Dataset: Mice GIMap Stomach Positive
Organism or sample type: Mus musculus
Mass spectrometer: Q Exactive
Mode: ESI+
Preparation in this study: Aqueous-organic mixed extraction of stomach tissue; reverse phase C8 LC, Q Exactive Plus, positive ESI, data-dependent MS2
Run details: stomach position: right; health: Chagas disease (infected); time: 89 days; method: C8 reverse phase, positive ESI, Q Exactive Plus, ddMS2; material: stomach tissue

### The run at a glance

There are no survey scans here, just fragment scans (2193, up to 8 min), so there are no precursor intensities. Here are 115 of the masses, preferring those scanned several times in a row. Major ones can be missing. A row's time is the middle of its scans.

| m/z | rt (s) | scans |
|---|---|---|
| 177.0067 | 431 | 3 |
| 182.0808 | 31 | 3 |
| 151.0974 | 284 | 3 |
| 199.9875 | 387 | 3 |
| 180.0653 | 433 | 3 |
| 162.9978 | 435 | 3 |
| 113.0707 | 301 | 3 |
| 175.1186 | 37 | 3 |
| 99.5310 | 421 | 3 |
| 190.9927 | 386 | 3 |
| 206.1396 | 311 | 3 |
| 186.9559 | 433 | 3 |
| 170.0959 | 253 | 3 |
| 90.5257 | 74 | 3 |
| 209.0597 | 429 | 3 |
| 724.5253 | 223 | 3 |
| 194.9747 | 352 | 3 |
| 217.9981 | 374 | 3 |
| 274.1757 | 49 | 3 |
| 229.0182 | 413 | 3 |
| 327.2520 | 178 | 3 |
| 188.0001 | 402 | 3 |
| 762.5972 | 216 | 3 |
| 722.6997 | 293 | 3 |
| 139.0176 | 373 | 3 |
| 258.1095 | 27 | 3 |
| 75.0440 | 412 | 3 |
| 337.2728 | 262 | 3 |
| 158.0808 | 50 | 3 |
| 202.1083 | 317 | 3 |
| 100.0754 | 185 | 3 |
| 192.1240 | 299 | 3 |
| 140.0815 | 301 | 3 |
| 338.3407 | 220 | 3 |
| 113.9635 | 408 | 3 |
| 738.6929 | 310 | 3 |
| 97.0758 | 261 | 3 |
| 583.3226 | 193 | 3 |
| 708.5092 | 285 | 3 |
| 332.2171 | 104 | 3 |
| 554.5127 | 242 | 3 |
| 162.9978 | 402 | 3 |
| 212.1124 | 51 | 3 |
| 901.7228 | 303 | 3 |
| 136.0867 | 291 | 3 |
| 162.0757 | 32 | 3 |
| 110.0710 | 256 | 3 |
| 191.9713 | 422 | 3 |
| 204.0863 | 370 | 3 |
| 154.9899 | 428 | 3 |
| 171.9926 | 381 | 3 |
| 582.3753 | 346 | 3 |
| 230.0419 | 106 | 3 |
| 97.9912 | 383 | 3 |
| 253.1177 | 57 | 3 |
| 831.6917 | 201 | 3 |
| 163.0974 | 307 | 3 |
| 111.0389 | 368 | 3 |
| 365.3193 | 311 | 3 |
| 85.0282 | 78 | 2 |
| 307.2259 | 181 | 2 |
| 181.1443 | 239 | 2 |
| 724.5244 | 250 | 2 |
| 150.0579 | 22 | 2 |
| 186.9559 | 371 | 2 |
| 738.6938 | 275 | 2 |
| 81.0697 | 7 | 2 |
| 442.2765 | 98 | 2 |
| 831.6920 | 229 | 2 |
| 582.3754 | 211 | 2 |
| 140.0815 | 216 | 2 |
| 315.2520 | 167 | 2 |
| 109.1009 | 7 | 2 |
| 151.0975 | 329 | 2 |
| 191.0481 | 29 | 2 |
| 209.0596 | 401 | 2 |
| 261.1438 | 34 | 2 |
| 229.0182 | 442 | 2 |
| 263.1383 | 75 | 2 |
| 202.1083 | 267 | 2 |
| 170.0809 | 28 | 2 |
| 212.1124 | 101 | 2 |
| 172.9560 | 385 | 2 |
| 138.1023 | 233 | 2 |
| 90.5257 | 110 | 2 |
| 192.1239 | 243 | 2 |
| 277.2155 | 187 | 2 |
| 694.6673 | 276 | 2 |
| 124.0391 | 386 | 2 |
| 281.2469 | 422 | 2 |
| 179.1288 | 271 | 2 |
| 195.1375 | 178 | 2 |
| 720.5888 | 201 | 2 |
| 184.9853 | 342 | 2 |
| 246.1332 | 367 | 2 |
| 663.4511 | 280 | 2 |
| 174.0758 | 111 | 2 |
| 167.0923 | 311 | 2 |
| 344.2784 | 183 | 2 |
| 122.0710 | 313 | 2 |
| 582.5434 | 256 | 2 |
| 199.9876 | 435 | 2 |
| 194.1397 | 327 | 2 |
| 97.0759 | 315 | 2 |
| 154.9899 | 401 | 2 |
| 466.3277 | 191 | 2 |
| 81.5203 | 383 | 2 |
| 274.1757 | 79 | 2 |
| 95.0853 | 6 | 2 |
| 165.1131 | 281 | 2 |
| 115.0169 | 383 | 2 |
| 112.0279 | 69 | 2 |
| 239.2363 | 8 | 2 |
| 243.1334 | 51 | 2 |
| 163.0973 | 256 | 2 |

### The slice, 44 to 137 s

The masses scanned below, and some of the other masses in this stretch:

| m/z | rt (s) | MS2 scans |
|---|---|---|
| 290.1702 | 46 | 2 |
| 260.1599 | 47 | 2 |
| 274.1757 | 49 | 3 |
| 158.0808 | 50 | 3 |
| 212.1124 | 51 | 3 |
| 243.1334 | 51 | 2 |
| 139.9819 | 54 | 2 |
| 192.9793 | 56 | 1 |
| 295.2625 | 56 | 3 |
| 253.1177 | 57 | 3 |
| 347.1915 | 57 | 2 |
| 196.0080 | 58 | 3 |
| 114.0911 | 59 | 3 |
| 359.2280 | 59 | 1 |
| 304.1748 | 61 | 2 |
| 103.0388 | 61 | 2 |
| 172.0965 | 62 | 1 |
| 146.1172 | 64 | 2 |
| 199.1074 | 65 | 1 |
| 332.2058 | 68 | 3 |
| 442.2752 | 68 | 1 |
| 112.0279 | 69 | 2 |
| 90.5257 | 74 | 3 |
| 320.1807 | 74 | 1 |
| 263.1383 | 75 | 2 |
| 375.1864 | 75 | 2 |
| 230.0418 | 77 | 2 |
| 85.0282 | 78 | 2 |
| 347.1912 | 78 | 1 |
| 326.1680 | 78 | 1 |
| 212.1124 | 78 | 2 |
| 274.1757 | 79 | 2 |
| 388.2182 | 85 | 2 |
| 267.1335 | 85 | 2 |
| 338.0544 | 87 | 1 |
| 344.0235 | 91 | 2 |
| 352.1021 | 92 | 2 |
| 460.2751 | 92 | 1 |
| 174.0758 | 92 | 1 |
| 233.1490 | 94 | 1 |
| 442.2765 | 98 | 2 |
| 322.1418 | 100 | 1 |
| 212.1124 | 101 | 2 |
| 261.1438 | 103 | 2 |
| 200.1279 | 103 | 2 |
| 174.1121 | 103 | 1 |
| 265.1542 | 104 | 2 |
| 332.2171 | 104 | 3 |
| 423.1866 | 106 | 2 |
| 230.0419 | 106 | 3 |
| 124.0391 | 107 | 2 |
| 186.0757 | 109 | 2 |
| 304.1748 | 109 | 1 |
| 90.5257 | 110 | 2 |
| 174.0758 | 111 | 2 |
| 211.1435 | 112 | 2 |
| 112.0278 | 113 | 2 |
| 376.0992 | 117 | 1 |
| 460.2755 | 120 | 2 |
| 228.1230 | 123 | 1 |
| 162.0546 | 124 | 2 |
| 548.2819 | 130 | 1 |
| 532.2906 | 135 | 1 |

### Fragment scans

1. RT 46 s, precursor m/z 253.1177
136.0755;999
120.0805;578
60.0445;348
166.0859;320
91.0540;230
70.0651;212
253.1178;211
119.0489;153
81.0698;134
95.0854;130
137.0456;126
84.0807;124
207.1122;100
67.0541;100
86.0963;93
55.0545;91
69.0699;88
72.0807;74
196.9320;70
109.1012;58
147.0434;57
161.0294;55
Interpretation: [M+H]+ of C12H16N2O4; a weak lead is Ser-phe, NC(CO)C(=O)NC(Cc1ccccc1)C(=O)O or something close to it. Confidence 0.61.
Assigned peaks:
  253.1178 = C12H17N2O4+ (precursor)
  207.1122 = C11H15N2O2+ (CH2O2 lost)
  166.0859 = C9H12NO2+ (C3H5NO2 lost)
  147.0434 = C9H7O2+
  136.0755 = C8H10NO+
  120.0805 = C8H10N+
  119.0489 = C8H7O+
  109.1012 = C8H13+
  95.0854 = C7H11+
  91.0540 = C7H7+
  86.0963 = C5H12N+
  84.0807 = C5H10N+
  81.0698 = C6H9+
  72.0807 = C4H10N+
  70.0651 = C4H8N+
  69.0699 = C5H9+
  67.0541 = C5H7+
  60.0445 = C2H6NO+
  55.0545 = C4H7+

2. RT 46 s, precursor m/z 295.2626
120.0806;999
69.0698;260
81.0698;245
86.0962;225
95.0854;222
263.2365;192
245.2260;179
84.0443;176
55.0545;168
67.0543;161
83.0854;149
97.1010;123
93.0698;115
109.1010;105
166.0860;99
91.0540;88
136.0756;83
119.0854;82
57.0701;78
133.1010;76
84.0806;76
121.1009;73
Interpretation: Mass differences fit CH4O to 263.2365. Low-mass fragments fit 121.1009 C9H13+, 109.1010 C8H13+, 97.1010 C7H13+, 95.0854 C7H11+, 93.0698 C7H9+, 91.0540 C7H7+, 86.0962 C5H12N+, 84.0806 C5H10N+, 84.0443 C4H6NO+, 83.0854 C6H11+, 81.0698 C6H9+, 69.0698 C5H9+, 67.0543 C5H7+, 57.0701 C4H9+, 55.0545 C4H7+. Commonly read as 86.0962 (leucine or isoleucine immonium), 84.0443 (glutamate or glutamine fragment), though other structures fit. Formula: undetermined. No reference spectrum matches.

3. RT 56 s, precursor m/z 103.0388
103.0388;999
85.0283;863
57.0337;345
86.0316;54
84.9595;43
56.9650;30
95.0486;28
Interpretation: Best ion formula, uncertain: C4H7O3+. Confidence 0.58.
Assigned peaks:
  103.0388 = C4H7O3+ (precursor)
  85.0283 = C4H5O2+ (H2O lost)
  57.0337 = C3H5O+ (CH2O2 lost)

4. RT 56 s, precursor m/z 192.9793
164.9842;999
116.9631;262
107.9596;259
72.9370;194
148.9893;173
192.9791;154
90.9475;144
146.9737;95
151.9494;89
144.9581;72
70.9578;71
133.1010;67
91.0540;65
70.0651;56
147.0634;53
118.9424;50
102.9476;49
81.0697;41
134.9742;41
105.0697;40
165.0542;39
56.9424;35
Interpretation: Likely iron adduct ion: FeC4H9O5+. Confidence 0.93.

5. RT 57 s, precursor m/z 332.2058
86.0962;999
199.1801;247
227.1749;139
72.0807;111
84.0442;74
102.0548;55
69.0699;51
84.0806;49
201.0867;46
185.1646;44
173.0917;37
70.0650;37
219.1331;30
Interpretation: C16H30NO6+; most likely C16H29NO6 as [M+H]+. No structure assigned. Confidence 0.71.
Assigned peaks:
  102.0548 = C4H8NO2+
  86.0962 = C5H12N+
  84.0806 = C5H10N+
  84.0442 = C4H6NO+
  72.0807 = C4H10N+
  69.0699 = C5H9+

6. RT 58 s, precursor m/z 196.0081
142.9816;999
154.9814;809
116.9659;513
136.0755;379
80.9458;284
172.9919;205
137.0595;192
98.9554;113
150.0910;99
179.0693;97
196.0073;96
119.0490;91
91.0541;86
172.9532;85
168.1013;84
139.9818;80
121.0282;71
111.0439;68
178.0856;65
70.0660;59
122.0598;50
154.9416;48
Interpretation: Likely metal adduct ion. Confidence 0.66.

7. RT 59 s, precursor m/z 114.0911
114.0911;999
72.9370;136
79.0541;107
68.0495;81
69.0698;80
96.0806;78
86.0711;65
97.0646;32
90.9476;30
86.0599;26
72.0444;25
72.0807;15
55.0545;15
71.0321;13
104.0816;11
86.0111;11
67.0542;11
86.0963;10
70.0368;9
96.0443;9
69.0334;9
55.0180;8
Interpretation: [M+H]+ of C6H11NO; best candidate, uncertain: Caprolactam, OC1=NCCCCC1. Confidence 0.53.
Chance of each structure:
  Caprolactam, OC1=NCCCCC1 as [M+H]+, p=0.53
  Aminocaproic acid, NCCCCCC(=O)O as [M+H-H2O]+, p=0.04
  other, p=0.43
Assigned peaks:
  114.0911 = C6H12NO+ (precursor)
  97.0646 = C6H9O+ (NH3 lost)
  96.0806 = C6H10N+ (H2O lost)
  86.0963 = C5H12N+ (CO lost)
  86.0599 = C4H8NO+ (C2H4 lost)
  79.0541 = C6H7+ (H2O + NH3 lost)
  72.0807 = C4H10N+ (C2H2O lost)
  72.0444 = C3H6NO+ (C3H6 lost)
  69.0698 = C5H9+ (CH3NO lost)
  69.0334 = C4H5O+ (C2H7N lost)
  68.0495 = C4H6N+ (C2H6O lost)
  67.0542 = C5H7+ (CH5NO lost)
  55.0545 = C4H7+ (C2H5NO lost)
  55.0180 = C3H3O+ (C3H9N lost)

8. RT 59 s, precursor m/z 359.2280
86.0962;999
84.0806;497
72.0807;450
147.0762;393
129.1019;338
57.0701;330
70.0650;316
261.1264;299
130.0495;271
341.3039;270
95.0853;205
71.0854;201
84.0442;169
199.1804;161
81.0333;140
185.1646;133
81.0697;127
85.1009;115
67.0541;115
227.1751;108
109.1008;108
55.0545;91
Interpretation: Best ion formula, uncertain: C16H31N4O5+. Confidence 0.59.
Chance of each structure for C16H30N4O5 [M+H]+:
  Val-Ile-Gln, CCC(C)C(NC(=O)C(N)C(C)C)C(=O)NC(CCC(N)=O)C(=O)O, p=0.16
  Leu-Val-Gln, CC(C)CC(N)C(=O)NC(C(=O)NC(CCC(N)=O)C(=O)O)C(C)C, p=0.11
  Ile-Val-Gln, CCC(C)C(N)C(=O)NC(C(=O)NC(CCC(N)=O)C(=O)O)C(C)C, p=0.08
  Val-Leu-Gln, CC(C)CC(NC(=O)C(N)C(C)C)C(=O)NC(CCC(N)=O)C(=O)O, p=0.04
  other, p=0.61
Assigned peaks:
  227.1751 = C12H23N2O2+
  199.1804 = C11H23N2O+
  185.1646 = C10H21N2O+
  147.0762 = C5H11N2O3+
  130.0495 = C5H8NO3+
  129.1019 = C6H13N2O+
  109.1008 = C8H13+
  95.0853 = C7H11+
  86.0962 = C5H12N+
  85.1009 = C6H13+
  84.0806 = C5H10N+
  84.0442 = C4H6NO+
  81.0697 = C6H9+
  81.0333 = C5H5O+
  72.0807 = C4H10N+
  71.0854 = C5H11+
  70.0650 = C4H8N+
  67.0541 = C5H7+
  57.0701 = C4H9+
  55.0545 = C4H7+

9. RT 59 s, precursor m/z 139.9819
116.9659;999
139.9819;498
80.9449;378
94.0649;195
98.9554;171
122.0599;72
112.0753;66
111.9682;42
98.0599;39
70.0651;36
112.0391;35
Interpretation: Likely inorganic or metal-containing ion. Confidence 0.80.

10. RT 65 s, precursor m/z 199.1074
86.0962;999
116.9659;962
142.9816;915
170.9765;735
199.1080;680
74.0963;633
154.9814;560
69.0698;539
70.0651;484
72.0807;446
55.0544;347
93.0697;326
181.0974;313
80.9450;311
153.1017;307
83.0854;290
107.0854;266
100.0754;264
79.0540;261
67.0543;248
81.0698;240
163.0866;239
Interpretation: Composition C9H15N2O3+; not identified further. Confidence 0.99.
Chance of each structure for C9H14N2O3 [M+H]+:
  Metharbital, CCC1(CC)C(=O)NC(=O)N(C)C1=O, p=0.12
  other, p=0.88
Assigned peaks:
  199.1080 = C9H15N2O3+ (precursor)
  181.0974 = C9H13N2O2+ (H2O lost)
  163.0866 = C9H11N2O+ (2 H2O lost)
  153.1017 = C8H13N2O+ (CH2O2 lost)
  107.0854 = C8H11+ (CH4N2O3 lost)
  100.0754 = C5H10NO+ (C4H5NO2 lost)
  93.0697 = C7H9+
  86.0962 = C5H12N+
  83.0854 = C6H11+
  81.0698 = C6H9+
  79.0540 = C6H7+
  74.0963 = C4H12N+
  72.0807 = C4H10N+
  70.0651 = C4H8N+
  69.0698 = C5H9+
  67.0543 = C5H7+
  55.0544 = C4H7+

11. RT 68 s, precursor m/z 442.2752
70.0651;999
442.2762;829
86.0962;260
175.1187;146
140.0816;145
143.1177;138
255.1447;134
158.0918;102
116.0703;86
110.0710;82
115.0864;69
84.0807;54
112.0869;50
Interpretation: C19H36N7O5+; most likely C19H35N7O5 as [M+H]+. No structure assigned. Confidence 0.99.
Assigned peaks:
  442.2762 = C19H36N7O5+ (precursor)
  255.1447 = C11H19N4O3+
  175.1187 = C6H15N4O2+
  158.0918 = C6H12N3O2+
  143.1177 = C7H15N2O+
  140.0816 = C6H10N3O+
  116.0703 = C5H10NO2+
  115.0864 = C5H11N2O+
  112.0869 = C5H10N3+
  110.0710 = C5H8N3+
  86.0962 = C5H12N+
  84.0807 = C5H10N+
  70.0651 = C4H8N+

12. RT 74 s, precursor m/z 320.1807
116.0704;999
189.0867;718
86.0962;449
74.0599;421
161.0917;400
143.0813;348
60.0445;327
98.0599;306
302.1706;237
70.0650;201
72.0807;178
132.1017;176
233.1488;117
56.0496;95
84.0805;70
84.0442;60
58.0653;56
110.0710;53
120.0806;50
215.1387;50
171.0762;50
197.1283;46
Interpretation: C13H26N3O6+; most likely C13H25N3O6 as [M+H]+. No structure assigned. Confidence 0.99. Likely class: Carboxylic acids and derivatives.
Chance of each structure for C13H25N3O6 [M+H]+:
  Ser-Thr-Ile, CCC(C)C(NC(=O)C(NC(=O)C(N)CO)C(C)O)C(=O)O, p=0.11
  Ser-Thr-Leu, CC(C)CC(NC(=O)C(NC(=O)C(N)CO)C(C)O)C(=O)O, p=0.09
  other, p=0.80
Assigned peaks:
  302.1706 = C13H24N3O5+ (H2O lost)
  233.1488 = C10H21N2O4+ (C3H5NO2 lost)
  215.1387 = C10H19N2O3+
  197.1283 = C10H17N2O2+
  189.0867 = C7H13N2O4+
  171.0762 = C7H11N2O3+
  161.0917 = C6H13N2O3+
  143.0813 = C6H11N2O2+
  132.1017 = C6H14NO2+
  120.0806 = C8H10N+
  116.0704 = C5H10NO2+
  110.0710 = C5H8N3+
  98.0599 = C5H8NO+
  86.0962 = C5H12N+
  84.0805 = C5H10N+
  84.0442 = C4H6NO+
  74.0599 = C3H8NO+
  72.0807 = C4H10N+
  70.0650 = C4H8N+
  60.0445 = C2H6NO+
  58.0653 = C3H8N+
  56.0496 = C3H6N+

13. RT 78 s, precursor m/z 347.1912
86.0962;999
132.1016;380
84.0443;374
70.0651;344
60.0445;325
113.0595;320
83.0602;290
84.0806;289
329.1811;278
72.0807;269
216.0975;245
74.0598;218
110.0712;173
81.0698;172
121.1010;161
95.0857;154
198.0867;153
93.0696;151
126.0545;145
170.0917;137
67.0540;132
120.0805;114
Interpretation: C14H27N4O6+; most likely C14H26N4O6 as [M+H]+. No structure assigned. Confidence 0.98.
Assigned peaks:
  329.1811 = C14H25N4O5+ (H2O lost)
  216.0975 = C8H14N3O4+
  198.0867 = C8H12N3O3+
  170.0917 = C7H12N3O2+
  132.1016 = C6H14NO2+
  126.0545 = C6H8NO2+
  121.1010 = C9H13+
  120.0805 = C8H10N+
  113.0595 = C6H9O2+
  110.0712 = C5H8N3+
  95.0857 = C7H11+
  93.0696 = C7H9+
  86.0962 = C5H12N+
  84.0806 = C5H10N+
  84.0443 = C4H6NO+
  83.0602 = C4H7N2+
  81.0698 = C6H9+
  74.0598 = C3H8NO+
  72.0807 = C4H10N+
  70.0651 = C4H8N+
  67.0540 = C5H7+
  60.0445 = C2H6NO+

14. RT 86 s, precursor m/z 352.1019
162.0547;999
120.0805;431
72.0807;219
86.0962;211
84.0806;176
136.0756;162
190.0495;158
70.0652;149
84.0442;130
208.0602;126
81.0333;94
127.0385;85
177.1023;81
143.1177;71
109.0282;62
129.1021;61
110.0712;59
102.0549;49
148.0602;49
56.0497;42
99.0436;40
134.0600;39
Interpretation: Composition C16H18NO8+; not identified further. Confidence 0.99.
Assigned peaks:
  208.0602 = C10H10NO4+
  190.0495 = C10H8NO3+
  162.0547 = C9H8NO2+
  148.0602 = C5H10NO4+
  136.0756 = C8H10NO+
  127.0385 = C6H7O3+
  120.0805 = C8H10N+
  109.0282 = C6H5O2+
  102.0549 = C4H8NO2+
  99.0436 = C5H7O2+
  86.0962 = C5H12N+
  84.0806 = C5H10N+
  84.0442 = C4H6NO+
  81.0333 = C5H5O+
  72.0807 = C4H10N+
  70.0652 = C4H8N+
  56.0497 = C3H6N+

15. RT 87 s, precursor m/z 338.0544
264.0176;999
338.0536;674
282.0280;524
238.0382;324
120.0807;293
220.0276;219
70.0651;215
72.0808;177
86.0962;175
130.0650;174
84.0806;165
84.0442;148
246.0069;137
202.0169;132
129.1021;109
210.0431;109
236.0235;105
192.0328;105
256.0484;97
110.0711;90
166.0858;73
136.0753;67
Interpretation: Low-mass fragments fit 136.0753 C8H10NO+, 130.0650 C9H8N+, 129.1021 C6H13N2O+, 120.0807 C8H10N+, 110.0711 C5H8N3+, 86.0962 C5H12N+, 84.0806 C5H10N+, 84.0442 C4H6NO+, 72.0808 C4H10N+, 70.0651 C4H8N+. Commonly read as 130.0650 (indole methylene), 120.0807 (phenylalanine immonium), 86.0962 (leucine or isoleucine immonium), though other structures fit. Formula: undetermined. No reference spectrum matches.

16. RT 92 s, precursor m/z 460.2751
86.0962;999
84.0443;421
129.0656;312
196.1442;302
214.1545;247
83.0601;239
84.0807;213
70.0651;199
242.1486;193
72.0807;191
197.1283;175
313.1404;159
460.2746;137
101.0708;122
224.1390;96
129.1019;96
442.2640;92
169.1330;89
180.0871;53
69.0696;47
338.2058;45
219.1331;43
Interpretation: C20H38N5O7+; most likely C20H37N5O7 as [M+H]+. No structure assigned. Confidence 0.94.
Assigned peaks:
  460.2746 = C20H38N5O7+ (precursor)
  442.2640 = C20H36N5O6+ (H2O lost)
  338.2058 = C17H28N3O4+
  242.1486 = C11H20N3O3+
  224.1390 = C11H18N3O2+
  219.1331 = C9H19N2O4+
  214.1545 = C10H20N3O2+
  197.1283 = C10H17N2O2+
  196.1442 = C10H18N3O+
  169.1330 = C9H17N2O+
  129.1019 = C6H13N2O+
  129.0656 = C5H9N2O2+
  101.0708 = C4H9N2O+
  86.0962 = C5H12N+
  84.0807 = C5H10N+
  84.0443 = C4H6NO+
  83.0601 = C4H7N2+
  72.0807 = C4H10N+
  70.0651 = C4H8N+
  69.0696 = C5H9+

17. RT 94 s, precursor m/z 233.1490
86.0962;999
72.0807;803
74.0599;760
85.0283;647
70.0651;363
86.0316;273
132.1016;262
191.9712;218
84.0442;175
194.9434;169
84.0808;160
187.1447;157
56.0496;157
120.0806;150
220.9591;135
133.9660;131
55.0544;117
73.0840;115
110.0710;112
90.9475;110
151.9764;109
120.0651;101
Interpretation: Level 3: C10H20N2O4 | [M+H]+ | Threonylleucine or isomer | CC(C)CC(NC(=O)C(N)C(C)O)C(=O)O Alternative with the same formula: Thr-Ile (CCC(C)C(NC(=O)C(N)C(C)O)C(=O)O).
Assigned peaks:
  187.1447 = C9H19N2O2+ (CH2O2 lost)
  132.1016 = C6H14NO2+
  120.0806 = C8H10N+
  86.0962 = C5H12N+
  84.0808 = C5H10N+
  84.0442 = C4H6NO+
  74.0599 = C3H8NO+
  72.0807 = C4H10N+
  70.0651 = C4H8N+
  56.0496 = C3H6N+
  55.0544 = C4H7+

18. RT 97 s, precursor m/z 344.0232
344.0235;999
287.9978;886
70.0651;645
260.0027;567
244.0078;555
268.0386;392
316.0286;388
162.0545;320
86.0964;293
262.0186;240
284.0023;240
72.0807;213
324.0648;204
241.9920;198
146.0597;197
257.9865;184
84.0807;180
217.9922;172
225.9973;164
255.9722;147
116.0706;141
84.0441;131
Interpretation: Mass differences fit CO to 316.0286, C2H4O2 to 284.0023. Candidate ion formulas, none certain: C12H10NO11+, score 0.75; C12H15BrN3O4+, score 0.17. If C12H10NO11+: peaks explained: 316.0286 C11H10NO10+, 287.9978 C9H6NO10+, 284.0023 C10H6NO9+, 262.0186 C8H8NO9+, 260.0027 C8H6NO9+, 244.0078 C8H6NO8+, 217.9922 C6H4NO8+, 84.0441 C4H6NO+. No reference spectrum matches.

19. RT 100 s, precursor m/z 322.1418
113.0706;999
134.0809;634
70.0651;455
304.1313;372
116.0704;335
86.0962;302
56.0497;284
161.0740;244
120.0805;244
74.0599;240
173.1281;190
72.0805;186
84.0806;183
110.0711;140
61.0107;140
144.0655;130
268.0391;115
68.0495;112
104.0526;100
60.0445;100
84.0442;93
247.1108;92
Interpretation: C12H24N3O5S+; most likely C12H23N3O5S as [M+H]+. No structure assigned. Confidence 0.99.
Chance of each structure for C12H23N3O5S [M+H]+:
  COC(=O)C(NC(=O)C(CCSC)NC(=O)CN)C(C)O (in silico), p=0.19
  other, p=0.81
Assigned peaks:
  304.1313 = C12H22N3O4S+ (H2O lost)
  247.1108 = C10H19N2O3S+ (C2H5NO2 lost)
  173.1281 = C8H17N2O2+
  161.0740 = C6H13N2OS+
  144.0655 = C6H10NO3+
  134.0809 = C5H12NO3+
  120.0805 = C8H10N+
  116.0704 = C5H10NO2+
  113.0706 = C5H9N2O+
  110.0711 = C5H8N3+
  104.0526 = C4H10NS+
  86.0962 = C5H12N+
  84.0806 = C5H10N+
  84.0442 = C4H6NO+
  74.0599 = C3H8NO+
  72.0805 = C4H10N+
  70.0651 = C4H8N+
  68.0495 = C4H6N+
  61.0107 = C2H5S+
  60.0445 = C2H6NO+
  56.0497 = C3H6N+

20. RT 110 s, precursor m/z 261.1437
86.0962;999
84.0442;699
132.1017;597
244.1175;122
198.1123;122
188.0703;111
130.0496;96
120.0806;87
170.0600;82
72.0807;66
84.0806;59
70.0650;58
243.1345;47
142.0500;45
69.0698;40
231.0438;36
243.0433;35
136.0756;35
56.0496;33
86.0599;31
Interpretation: Tentative: gamma-Glutamylleucine (C11H20N2O5, [M+H]+), CC(C)CC(NC(=O)CCC(N)C(=O)O)C(=O)O, or a close isomer.
Assigned peaks:
  244.1175 = C11H18NO5+ (NH3 lost)
  198.1123 = C10H16NO3+ (CH5NO2 lost)
  142.0500 = C6H8NO3+
  132.1017 = C6H14NO2+
  130.0496 = C5H8NO3+
  86.0962 = C5H12N+
  86.0599 = C4H8NO+
  84.0442 = C4H6NO+
  56.0496 = C3H6N+

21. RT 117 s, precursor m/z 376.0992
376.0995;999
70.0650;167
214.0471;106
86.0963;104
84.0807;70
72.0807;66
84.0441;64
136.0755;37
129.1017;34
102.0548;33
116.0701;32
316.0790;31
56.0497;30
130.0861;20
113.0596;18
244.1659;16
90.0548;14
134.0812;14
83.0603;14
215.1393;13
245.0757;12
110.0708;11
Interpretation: Mass differences fit C2H4O2 to 316.0790, C6H10O5 to 214.0471. Low-mass fragments fit 136.0755 C8H10NO+, 134.0812 C5H12NO3+, 130.0861 C6H12NO2+, 129.1017 C6H13N2O+, 116.0701 C5H10NO2+, 113.0596 C6H9O2+, 110.0708 C5H8N3+, 102.0548 C4H8NO2+, 90.0548 C3H8NO2+, 86.0963 C5H12N+, 84.0807 C5H10N+, 84.0441 C4H6NO+, 83.0603 C4H7N2+, 72.0807 C4H10N+, 70.0650 C4H8N+, 56.0497 C3H6N+. Commonly read as 136.0755 (tyrosine immonium), 86.0963 (leucine or isoleucine immonium), 84.0807 (lysine or pipecolate immonium), though other structures fit. Formula: undetermined. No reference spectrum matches.

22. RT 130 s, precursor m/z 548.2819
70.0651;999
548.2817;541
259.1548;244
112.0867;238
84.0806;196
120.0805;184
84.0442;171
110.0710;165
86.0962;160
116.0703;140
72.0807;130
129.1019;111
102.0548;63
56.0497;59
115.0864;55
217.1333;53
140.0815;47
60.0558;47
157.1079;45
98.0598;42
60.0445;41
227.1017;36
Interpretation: Candidate ion formulas, none certain: C22H39FN7O8+, score 0.69. If right, neutral C22H38FN7O8, [M+H]+. If C22H39FN7O8+: assigned product ions: 259.1548 C14H19N4O+, 157.1079 C6H13N4O+, 140.0815 C6H10N3O+, 129.1019 C6H13N2O+, 120.0805 C8H10N+, 116.0703 C5H10NO2+, 115.0864 C5H11N2O+, 112.0867 C5H10N3+, 110.0710 C5H8N3+, 102.0548 C4H8NO2+, 98.0598 C5H8NO+, 86.0962 C5H12N+, 84.0806 C5H10N+, 84.0442 C4H6NO+, 72.0807 C4H10N+, 70.0651 C4H8N+, 60.0445 C2H6NO+, 56.0497 C3H6N+. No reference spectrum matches.

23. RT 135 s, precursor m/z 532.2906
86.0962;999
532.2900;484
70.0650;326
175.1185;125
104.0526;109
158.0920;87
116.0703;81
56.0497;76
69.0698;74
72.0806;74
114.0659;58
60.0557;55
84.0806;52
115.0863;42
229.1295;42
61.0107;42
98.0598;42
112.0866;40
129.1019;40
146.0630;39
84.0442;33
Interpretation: Best ion formula, uncertain: C22H42N7O6S+. Confidence 0.73.
Assigned peaks:
  532.2900 = C22H42N7O6S+ (precursor)
  229.1295 = C9H17N4O3+
  175.1185 = C6H15N4O2+
  158.0920 = C6H12N3O2+
  129.1019 = C6H13N2O+
  116.0703 = C5H10NO2+
  115.0863 = C5H11N2O+
  114.0659 = C4H8N3O+
  112.0866 = C5H10N3+
  104.0526 = C4H10NS+
  98.0598 = C5H8NO+
  86.0962 = C5H12N+
  84.0806 = C5H10N+
  72.0806 = C4H10N+
  70.0650 = C4H8N+
  69.0698 = C5H9+
  61.0107 = C2H5S+
  56.0497 = C3H6N+

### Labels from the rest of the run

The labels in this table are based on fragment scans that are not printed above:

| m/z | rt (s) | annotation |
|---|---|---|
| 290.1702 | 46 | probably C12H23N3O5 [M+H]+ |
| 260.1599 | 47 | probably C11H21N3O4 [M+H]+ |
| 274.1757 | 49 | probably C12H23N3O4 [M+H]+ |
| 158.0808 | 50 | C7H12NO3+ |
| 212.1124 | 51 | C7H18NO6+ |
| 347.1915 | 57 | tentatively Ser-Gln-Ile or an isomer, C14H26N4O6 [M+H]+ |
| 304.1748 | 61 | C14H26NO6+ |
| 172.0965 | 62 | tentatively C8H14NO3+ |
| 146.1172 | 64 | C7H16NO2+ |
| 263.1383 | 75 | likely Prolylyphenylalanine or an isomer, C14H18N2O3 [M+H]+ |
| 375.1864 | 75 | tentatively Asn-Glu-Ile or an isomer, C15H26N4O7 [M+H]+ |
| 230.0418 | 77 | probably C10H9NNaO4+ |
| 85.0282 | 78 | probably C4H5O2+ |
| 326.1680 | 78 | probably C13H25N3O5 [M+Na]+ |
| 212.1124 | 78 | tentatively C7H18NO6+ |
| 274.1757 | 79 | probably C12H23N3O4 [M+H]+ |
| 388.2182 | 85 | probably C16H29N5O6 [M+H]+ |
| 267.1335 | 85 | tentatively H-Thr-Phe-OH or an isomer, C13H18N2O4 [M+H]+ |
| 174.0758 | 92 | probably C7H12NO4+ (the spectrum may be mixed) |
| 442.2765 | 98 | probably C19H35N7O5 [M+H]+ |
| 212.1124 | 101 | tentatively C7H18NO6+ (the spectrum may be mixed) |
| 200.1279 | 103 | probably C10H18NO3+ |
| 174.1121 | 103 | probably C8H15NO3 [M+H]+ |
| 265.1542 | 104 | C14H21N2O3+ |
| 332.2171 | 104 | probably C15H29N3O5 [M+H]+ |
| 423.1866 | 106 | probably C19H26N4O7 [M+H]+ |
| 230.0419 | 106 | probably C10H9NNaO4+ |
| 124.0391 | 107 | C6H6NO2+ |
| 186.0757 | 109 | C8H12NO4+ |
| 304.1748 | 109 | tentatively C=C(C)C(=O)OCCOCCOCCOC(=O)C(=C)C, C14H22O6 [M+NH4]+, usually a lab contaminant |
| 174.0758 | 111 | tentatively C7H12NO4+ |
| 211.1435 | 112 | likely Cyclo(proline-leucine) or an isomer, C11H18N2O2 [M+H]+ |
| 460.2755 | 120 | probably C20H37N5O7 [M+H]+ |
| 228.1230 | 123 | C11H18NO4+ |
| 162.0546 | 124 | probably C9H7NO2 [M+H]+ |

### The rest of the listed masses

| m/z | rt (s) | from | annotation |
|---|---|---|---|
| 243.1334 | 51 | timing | probably [M+H-NH3]+ of the molecule that gives 260.1599 (C11H21N3O4) |
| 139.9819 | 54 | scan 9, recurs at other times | probably an inorganic or metal-containing ion (perhaps background, or a peak's tail) |
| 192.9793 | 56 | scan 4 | probably an iron adduct ion |
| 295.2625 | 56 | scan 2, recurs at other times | unlabelled (perhaps background, or a peak's tail) |
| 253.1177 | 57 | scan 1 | tentatively Ser-phe or an isomer, C12H16N2O4 [M+H]+ |
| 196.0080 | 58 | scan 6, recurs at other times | probably a metal adduct ion (perhaps background, or a peak's tail) |
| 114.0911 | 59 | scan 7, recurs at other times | tentatively Caprolactam, C6H11NO [M+H]+, usually a lab contaminant (perhaps background, or a peak's tail) |
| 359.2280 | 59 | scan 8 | tentatively C16H31N4O5+ |
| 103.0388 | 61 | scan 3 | tentatively C4H7O3+ |
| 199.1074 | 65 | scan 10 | C9H15N2O3+ |
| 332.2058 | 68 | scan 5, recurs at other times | probably C16H29NO6 [M+H]+ (perhaps background, or a peak's tail) |
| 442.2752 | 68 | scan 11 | probably C19H35N7O5 [M+H]+ |
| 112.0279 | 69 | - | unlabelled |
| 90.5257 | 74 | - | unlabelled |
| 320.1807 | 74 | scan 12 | probably C13H25N3O6 [M+H]+ |
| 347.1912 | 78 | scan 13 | probably C14H26N4O6 [M+H]+ |
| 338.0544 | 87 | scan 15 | unlabelled |
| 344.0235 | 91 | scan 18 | unlabelled |
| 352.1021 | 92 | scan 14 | C16H18NO8+ |
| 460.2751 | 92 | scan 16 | probably C20H37N5O7 [M+H]+ |
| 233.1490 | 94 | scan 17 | tentatively Threonylleucine or an isomer, C10H20N2O4 [M+H]+ |
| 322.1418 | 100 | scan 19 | probably C12H23N3O5S [M+H]+ |
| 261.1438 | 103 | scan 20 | tentatively gamma-Glutamylleucine or an isomer, C11H20N2O5 [M+H]+ |
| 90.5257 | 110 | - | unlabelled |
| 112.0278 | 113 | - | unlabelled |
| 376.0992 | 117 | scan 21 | unlabelled |
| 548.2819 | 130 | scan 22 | unlabelled |
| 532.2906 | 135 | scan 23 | tentatively C22H42N7O6S+ |

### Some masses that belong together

- At 47 s, 2 masses probably come from one molecule, C11H21N3O4: 260.1599 [M+H]+ and 243.1334 [M+H-NH3]+.